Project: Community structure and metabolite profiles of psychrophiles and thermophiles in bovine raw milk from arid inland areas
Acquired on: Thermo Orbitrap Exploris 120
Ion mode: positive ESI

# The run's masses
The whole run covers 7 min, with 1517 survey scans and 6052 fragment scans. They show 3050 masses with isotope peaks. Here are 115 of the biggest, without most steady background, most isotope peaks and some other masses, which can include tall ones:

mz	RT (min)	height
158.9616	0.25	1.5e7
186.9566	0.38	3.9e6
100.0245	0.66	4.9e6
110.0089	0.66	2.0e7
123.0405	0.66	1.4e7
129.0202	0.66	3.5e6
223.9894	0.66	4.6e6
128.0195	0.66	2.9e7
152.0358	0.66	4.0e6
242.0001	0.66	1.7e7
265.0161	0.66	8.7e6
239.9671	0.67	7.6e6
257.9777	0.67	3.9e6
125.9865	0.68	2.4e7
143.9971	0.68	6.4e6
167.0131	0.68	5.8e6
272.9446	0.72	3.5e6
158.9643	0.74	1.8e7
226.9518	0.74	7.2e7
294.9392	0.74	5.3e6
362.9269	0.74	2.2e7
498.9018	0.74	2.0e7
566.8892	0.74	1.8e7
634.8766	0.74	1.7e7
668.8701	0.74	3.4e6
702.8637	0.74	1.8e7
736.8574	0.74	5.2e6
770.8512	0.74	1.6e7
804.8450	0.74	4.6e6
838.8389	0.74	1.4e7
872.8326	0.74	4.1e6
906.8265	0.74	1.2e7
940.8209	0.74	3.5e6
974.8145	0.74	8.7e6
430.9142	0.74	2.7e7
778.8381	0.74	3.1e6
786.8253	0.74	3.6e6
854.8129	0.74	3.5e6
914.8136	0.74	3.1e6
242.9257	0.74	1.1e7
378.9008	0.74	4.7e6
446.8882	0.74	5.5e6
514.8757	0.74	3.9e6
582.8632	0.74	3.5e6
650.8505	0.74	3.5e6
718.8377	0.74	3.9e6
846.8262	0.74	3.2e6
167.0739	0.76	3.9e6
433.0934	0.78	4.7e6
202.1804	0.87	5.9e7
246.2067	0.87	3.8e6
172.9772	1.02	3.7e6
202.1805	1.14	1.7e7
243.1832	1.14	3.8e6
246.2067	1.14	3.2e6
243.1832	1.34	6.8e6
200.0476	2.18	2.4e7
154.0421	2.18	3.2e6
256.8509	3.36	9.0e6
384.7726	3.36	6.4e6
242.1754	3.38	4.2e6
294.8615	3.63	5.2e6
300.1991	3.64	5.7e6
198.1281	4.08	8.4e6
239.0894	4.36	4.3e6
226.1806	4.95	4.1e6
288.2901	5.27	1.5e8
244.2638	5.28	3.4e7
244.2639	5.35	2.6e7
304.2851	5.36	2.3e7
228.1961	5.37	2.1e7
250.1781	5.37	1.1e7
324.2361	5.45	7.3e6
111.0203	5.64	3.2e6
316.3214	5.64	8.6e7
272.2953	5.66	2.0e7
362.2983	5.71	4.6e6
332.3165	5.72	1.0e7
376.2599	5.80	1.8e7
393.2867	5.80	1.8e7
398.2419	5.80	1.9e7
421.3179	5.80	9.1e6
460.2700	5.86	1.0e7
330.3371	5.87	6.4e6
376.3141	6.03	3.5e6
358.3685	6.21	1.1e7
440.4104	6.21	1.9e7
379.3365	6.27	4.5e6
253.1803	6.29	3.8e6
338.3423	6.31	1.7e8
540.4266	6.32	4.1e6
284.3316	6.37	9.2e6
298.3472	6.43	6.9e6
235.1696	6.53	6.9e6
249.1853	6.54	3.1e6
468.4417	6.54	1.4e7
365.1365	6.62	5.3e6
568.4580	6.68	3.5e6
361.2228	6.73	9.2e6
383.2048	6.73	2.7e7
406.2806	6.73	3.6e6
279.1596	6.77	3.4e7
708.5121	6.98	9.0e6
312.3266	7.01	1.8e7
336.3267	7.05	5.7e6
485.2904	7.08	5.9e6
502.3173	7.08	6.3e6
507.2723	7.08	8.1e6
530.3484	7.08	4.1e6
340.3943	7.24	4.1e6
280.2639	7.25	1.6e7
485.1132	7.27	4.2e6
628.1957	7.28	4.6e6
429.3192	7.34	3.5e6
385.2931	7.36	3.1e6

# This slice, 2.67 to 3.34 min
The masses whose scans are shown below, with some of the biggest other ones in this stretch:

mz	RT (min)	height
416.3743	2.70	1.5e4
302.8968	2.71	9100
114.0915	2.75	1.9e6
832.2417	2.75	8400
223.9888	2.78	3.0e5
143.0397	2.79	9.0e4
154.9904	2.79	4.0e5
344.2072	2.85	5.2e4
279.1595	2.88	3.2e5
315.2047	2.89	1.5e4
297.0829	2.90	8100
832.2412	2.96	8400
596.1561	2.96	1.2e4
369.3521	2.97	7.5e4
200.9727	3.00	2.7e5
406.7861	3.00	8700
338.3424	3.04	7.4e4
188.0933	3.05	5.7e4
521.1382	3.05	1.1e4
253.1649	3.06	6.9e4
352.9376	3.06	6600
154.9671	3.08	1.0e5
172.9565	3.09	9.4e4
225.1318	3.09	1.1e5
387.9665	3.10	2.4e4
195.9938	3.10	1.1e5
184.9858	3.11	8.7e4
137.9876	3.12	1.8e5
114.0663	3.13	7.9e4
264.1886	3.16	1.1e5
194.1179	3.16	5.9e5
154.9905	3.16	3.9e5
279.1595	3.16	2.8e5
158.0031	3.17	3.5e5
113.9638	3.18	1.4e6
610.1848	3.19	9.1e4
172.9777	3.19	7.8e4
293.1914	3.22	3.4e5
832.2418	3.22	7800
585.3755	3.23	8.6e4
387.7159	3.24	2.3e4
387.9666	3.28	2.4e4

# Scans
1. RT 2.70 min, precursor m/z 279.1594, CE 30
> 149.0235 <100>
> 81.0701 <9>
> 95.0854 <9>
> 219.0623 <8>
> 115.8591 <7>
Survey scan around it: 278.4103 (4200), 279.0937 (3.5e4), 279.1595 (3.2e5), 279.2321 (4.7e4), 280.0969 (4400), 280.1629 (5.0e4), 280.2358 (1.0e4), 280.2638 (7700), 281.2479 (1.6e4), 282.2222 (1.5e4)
C16H23O4+; most likely C16H22O4 as [M+H]+. No structure assigned. Confidence 0.83.
Fragment ions: 81.0701 C6H9+ | 95.0854 C7H11+ | 149.0235 C8H5O3+

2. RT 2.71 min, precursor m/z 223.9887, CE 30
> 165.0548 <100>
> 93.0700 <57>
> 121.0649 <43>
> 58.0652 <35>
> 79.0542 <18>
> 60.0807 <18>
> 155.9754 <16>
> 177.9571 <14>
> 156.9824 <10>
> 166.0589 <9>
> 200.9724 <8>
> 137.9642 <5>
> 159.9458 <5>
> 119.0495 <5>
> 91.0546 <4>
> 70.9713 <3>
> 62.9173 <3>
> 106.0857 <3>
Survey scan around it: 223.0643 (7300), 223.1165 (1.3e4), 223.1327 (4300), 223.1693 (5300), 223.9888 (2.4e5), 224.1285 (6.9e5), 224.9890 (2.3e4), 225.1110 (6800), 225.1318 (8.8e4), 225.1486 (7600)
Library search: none. Formula: undetermined. The spectrum may be mixed.

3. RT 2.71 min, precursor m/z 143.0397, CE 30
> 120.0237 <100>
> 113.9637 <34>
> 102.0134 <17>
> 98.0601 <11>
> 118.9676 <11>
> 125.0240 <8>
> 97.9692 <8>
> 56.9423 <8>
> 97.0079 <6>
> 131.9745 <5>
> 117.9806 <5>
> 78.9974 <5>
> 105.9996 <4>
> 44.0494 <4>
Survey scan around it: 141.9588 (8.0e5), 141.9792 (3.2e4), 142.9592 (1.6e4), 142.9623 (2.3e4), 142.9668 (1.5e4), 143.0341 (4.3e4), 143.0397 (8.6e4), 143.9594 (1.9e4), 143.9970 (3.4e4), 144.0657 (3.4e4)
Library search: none. Formula: undetermined. Fragments with one fitting formula: 98.0601 C5H8NO+. The spectrum may be mixed.

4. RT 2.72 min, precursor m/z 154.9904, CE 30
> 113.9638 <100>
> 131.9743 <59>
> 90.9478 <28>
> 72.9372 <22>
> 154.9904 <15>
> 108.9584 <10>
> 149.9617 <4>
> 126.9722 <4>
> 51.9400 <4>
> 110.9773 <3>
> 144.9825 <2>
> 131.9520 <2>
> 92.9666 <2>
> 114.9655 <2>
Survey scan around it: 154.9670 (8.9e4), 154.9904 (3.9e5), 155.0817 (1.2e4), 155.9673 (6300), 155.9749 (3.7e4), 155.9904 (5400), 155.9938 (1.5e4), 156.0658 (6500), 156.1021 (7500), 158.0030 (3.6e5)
Likely inorganic or metal-containing ion. Confidence 0.80.

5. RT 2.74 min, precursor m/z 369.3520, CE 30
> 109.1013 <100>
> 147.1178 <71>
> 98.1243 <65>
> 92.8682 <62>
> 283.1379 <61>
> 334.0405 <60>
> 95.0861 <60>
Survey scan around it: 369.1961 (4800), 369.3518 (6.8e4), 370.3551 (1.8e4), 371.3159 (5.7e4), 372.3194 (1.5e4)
The ion is C27H45+. A better scan would help confirm this. Much of the strong signal is not assigned to this ion.

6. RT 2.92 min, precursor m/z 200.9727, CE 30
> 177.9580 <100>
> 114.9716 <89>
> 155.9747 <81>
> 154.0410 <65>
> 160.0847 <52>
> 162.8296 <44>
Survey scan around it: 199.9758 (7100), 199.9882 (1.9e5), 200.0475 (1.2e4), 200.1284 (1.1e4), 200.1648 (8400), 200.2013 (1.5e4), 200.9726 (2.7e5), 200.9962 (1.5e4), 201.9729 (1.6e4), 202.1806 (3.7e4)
Likely inorganic or metal-containing ion. Confidence 0.80.

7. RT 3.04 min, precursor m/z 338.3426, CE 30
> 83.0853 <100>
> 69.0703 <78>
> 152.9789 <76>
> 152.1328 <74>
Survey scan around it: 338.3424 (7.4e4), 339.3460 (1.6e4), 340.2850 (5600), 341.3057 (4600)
The ion is C22H44NO+. Confidence 0.91.
Candidates for C22H43NO [M+H]+, with the chance of each: 0.10 4-[(Z)-octadec-9-enyl]morpholine, CCCCCCCCC=CCCCCCCCCN1CCOCC1 | 0.90 something else
Fragment ions: 69.0703 C5H9+ | 83.0853 C6H11+

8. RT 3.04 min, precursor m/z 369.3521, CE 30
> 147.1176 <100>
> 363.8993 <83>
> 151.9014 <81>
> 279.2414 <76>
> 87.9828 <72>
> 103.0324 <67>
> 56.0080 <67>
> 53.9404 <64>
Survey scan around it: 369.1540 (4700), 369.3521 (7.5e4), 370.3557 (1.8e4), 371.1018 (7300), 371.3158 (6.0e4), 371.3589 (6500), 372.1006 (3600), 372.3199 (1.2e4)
Best ion formula, uncertain: C27H45+. A better scan would help confirm this. Much of the strong signal is not assigned to this ion.

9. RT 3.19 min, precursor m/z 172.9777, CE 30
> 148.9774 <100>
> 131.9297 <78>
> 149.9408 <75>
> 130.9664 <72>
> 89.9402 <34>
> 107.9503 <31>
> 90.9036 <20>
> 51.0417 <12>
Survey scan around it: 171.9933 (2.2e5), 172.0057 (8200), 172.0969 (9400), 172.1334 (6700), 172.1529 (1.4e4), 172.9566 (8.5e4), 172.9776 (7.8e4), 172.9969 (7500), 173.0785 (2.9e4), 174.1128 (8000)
Likely inorganic or metal-containing ion. Confidence 0.80. The spectrum may be mixed.

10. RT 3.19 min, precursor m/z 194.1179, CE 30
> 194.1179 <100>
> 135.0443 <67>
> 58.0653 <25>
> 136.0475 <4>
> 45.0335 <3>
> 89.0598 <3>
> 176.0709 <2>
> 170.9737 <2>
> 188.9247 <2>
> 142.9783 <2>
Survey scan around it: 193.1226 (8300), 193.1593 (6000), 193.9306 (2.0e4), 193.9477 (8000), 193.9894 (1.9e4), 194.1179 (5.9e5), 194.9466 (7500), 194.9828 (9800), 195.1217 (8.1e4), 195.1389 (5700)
Tentatively (4-carboxyphenyl)methyl-trimethylazanium, C[N+](C)(C)Cc1ccc(C(=O)O)cc1 (C11H16NO2, [M]+). Confidence 0.56.
Candidates for C11H16NO2 [M]+, with the chance of each: 0.56 (4-carboxyphenyl)methyl-trimethylazanium, C[N+](C)(C)Cc1ccc(C(=O)O)cc1 | 0.06 (3-carboxyphenyl)methyl-trimethylazanium, C[N+](C)(C)Cc1cccc(C(=O)O)c1 | 0.38 something else
Fragment ions: 45.0335 C2H5O+ | 58.0653 C3H8N+ | 135.0443 C8H7O2+ loss of C3H9N | 194.1179 C11H16NO2+ (precursor)

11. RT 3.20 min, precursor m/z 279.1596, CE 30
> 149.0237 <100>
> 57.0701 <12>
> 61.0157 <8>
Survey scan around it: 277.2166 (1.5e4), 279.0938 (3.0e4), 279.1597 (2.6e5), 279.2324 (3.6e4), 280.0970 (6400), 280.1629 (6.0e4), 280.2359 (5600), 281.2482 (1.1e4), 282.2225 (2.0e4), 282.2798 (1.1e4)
Tentatively Dibutyl phthalate, CCCCOC(=O)c1ccccc1C(=O)OCCCC or a related isomer (C16H22O4, [M+H]+). Confidence 0.64. Likely class: Benzene and substituted derivatives.
Candidates for C16H22O4 [M+H]+, with the chance of each: 0.43 Dibutyl phthalate, CCCCOC(=O)c1ccccc1C(=O)OCCCC | 0.09 Diisobutyl phthalate, CC(C)COC(=O)c1ccccc1C(=O)OCC(C)C | 0.06 Octyl hydrogen phthalate, CCCCCCCCOC(=O)c1ccccc1C(=O)O | 0.42 something else
Fragment ions: 57.0701 C4H9+ | 149.0237 C8H5O3+

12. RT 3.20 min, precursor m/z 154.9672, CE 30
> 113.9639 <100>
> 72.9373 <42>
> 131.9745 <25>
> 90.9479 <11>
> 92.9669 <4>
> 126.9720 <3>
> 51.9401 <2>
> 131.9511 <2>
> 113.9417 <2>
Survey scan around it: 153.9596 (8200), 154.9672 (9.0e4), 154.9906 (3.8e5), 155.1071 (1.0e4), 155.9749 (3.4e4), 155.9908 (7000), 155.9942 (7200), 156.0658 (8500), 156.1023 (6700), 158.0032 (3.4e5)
Likely inorganic or metal-containing ion. Confidence 0.80. The spectrum may be mixed.

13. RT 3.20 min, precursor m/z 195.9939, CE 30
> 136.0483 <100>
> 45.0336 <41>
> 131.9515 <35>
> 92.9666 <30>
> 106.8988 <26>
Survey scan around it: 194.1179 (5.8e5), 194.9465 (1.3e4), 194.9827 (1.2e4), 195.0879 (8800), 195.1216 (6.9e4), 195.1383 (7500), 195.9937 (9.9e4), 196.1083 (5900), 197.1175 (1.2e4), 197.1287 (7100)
Likely inorganic or metal-containing ion. A better scan would help confirm this. Confidence 0.78.

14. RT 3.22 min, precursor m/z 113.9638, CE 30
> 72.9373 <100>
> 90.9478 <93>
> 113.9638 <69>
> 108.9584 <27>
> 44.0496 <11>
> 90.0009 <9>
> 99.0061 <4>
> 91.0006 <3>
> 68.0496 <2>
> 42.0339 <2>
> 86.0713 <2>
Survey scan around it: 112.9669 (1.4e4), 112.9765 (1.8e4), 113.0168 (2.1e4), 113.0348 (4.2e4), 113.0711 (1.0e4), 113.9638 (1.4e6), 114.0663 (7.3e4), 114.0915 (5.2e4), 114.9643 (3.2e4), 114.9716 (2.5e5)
Reads as iron adduct ion (FeC2H4NO+). Confidence 0.97.

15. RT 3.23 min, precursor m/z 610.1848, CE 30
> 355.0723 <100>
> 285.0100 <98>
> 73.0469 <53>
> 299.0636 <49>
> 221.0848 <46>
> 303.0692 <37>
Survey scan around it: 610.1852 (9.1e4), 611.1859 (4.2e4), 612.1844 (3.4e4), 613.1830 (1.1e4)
Likely siloxane background ion. Confidence 0.95.

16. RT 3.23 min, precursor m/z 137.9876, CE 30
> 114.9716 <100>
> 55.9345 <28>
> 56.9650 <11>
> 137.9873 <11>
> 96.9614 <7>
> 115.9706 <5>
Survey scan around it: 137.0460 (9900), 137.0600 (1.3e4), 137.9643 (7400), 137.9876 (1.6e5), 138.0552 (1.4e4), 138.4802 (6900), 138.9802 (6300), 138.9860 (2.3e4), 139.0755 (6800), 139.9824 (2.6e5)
Likely inorganic or metal-containing ion. Confidence 0.80.

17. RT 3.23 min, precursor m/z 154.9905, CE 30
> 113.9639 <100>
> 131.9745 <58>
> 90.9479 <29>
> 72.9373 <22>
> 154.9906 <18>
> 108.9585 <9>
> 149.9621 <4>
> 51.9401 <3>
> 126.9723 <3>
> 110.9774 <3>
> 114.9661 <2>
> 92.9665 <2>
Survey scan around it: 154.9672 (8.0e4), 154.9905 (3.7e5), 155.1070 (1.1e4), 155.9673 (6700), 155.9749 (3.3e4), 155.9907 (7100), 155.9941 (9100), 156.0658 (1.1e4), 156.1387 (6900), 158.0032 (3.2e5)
Likely inorganic or metal-containing ion. Confidence 0.80.

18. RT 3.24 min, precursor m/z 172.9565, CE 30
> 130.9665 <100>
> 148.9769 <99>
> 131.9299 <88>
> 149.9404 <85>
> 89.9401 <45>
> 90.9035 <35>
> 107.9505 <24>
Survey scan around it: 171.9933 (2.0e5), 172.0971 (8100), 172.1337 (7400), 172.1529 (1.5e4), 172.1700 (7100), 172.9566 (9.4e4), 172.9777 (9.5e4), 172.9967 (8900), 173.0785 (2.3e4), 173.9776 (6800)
Likely inorganic or metal-containing ion. Confidence 0.80. The spectrum may be mixed.

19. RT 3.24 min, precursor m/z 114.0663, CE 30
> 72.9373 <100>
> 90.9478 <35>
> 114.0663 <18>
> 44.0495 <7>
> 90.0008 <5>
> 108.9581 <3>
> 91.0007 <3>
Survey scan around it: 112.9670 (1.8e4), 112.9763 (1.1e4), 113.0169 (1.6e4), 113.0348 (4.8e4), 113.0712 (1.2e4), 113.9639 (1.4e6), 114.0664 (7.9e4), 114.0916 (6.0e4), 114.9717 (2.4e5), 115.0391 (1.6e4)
Best ion formula, uncertain: C4H8N3O+. Much of the strong signal is not assigned to this ion. The spectrum may be mixed.

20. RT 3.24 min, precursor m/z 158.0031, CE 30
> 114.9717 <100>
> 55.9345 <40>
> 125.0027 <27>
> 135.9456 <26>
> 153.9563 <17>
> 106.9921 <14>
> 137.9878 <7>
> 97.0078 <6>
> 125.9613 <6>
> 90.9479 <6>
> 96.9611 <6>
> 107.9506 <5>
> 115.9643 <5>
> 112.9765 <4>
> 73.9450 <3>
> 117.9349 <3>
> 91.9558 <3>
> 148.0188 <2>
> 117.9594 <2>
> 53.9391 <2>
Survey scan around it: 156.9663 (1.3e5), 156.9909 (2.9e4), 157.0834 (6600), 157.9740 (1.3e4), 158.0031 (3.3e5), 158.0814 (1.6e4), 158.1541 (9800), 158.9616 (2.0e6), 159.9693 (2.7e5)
Likely inorganic or metal-containing ion. Confidence 0.80.

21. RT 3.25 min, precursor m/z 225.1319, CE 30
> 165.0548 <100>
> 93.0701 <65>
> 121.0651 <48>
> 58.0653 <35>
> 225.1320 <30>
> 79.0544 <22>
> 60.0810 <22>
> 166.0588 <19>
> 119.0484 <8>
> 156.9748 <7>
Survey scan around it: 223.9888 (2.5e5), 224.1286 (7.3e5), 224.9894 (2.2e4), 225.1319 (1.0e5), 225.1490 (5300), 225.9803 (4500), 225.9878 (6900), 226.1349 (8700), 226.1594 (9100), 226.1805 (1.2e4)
The ion is C12H18NO3+. What was isolated is the M+1 isotope of that ion. Confidence 0.98.

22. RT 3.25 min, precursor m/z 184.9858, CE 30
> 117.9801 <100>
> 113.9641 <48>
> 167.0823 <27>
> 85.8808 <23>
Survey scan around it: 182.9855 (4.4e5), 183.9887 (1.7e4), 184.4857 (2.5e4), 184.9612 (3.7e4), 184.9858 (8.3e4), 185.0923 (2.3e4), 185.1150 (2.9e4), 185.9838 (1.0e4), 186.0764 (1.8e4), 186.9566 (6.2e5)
Likely inorganic or metal-containing ion. Confidence 0.65. The spectrum may be mixed.

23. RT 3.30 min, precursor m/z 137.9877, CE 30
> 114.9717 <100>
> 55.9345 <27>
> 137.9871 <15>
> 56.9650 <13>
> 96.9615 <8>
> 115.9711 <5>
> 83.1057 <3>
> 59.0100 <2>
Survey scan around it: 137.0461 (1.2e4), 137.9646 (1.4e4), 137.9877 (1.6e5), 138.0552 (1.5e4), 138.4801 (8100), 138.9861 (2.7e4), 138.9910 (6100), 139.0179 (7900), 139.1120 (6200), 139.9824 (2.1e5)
Likely inorganic or metal-containing ion. Confidence 0.80.

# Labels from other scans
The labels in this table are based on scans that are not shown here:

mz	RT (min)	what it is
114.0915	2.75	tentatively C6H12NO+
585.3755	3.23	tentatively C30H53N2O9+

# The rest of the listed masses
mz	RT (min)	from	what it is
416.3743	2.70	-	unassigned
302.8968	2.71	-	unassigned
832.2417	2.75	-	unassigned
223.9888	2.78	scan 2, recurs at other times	unassigned (perhaps background, or a peak's tail)
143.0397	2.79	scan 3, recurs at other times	unassigned (perhaps background, or a peak's tail)
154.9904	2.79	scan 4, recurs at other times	probably an inorganic or metal-containing ion (perhaps background, or a peak's tail)
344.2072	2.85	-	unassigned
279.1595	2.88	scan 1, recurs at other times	probably C16H22O4 [M+H]+ (perhaps background, or a peak's tail)
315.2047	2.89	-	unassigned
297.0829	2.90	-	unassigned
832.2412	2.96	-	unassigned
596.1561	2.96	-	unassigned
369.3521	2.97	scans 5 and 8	probably C27H45+ (the spectrum may be mixed)
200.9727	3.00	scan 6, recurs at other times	probably an inorganic or metal-containing ion (perhaps background, or a peak's tail)
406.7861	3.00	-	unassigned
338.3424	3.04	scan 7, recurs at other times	C22H44NO+ (perhaps background, or a peak's tail)
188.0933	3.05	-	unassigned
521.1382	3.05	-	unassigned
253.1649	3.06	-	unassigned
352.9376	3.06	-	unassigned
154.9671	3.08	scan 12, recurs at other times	probably an inorganic or metal-containing ion (perhaps background, or a peak's tail)
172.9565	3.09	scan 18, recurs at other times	probably an inorganic or metal-containing ion (perhaps background, or a peak's tail)
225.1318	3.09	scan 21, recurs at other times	perhaps an isotope peak of C12H18NO3+ (perhaps background, or a peak's tail)
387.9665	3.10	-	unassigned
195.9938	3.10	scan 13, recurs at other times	probably an inorganic or metal-containing ion (perhaps background, or a peak's tail)
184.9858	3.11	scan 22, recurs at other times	probably an inorganic or metal-containing ion (perhaps background, or a peak's tail)
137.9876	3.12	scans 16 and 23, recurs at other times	probably an inorganic or metal-containing ion (perhaps background, or a peak's tail)
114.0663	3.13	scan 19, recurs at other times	tentatively C4H8N3O+ (the spectrum may be mixed) (perhaps background, or a peak's tail)
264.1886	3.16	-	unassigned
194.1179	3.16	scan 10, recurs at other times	tentatively (4-carboxyphenyl)methyl-trimethylazanium, C11H16NO2 [M]+, usually a lab contaminant (perhaps background, or a peak's tail)
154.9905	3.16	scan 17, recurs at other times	probably an inorganic or metal-containing ion (perhaps background, or a peak's tail)
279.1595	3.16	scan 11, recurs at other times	tentatively Dibutyl phthalate or an isomer, C16H22O4 [M+H]+, usually a lab contaminant (perhaps background, or a peak's tail)
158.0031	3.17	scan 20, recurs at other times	probably an inorganic or metal-containing ion (perhaps background, or a peak's tail)
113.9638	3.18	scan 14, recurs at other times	probably an iron adduct ion (perhaps background, or a peak's tail)
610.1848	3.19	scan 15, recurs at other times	probably a siloxane background ion (perhaps background, or a peak's tail)
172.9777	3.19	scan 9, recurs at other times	probably an inorganic or metal-containing ion (perhaps background, or a peak's tail)
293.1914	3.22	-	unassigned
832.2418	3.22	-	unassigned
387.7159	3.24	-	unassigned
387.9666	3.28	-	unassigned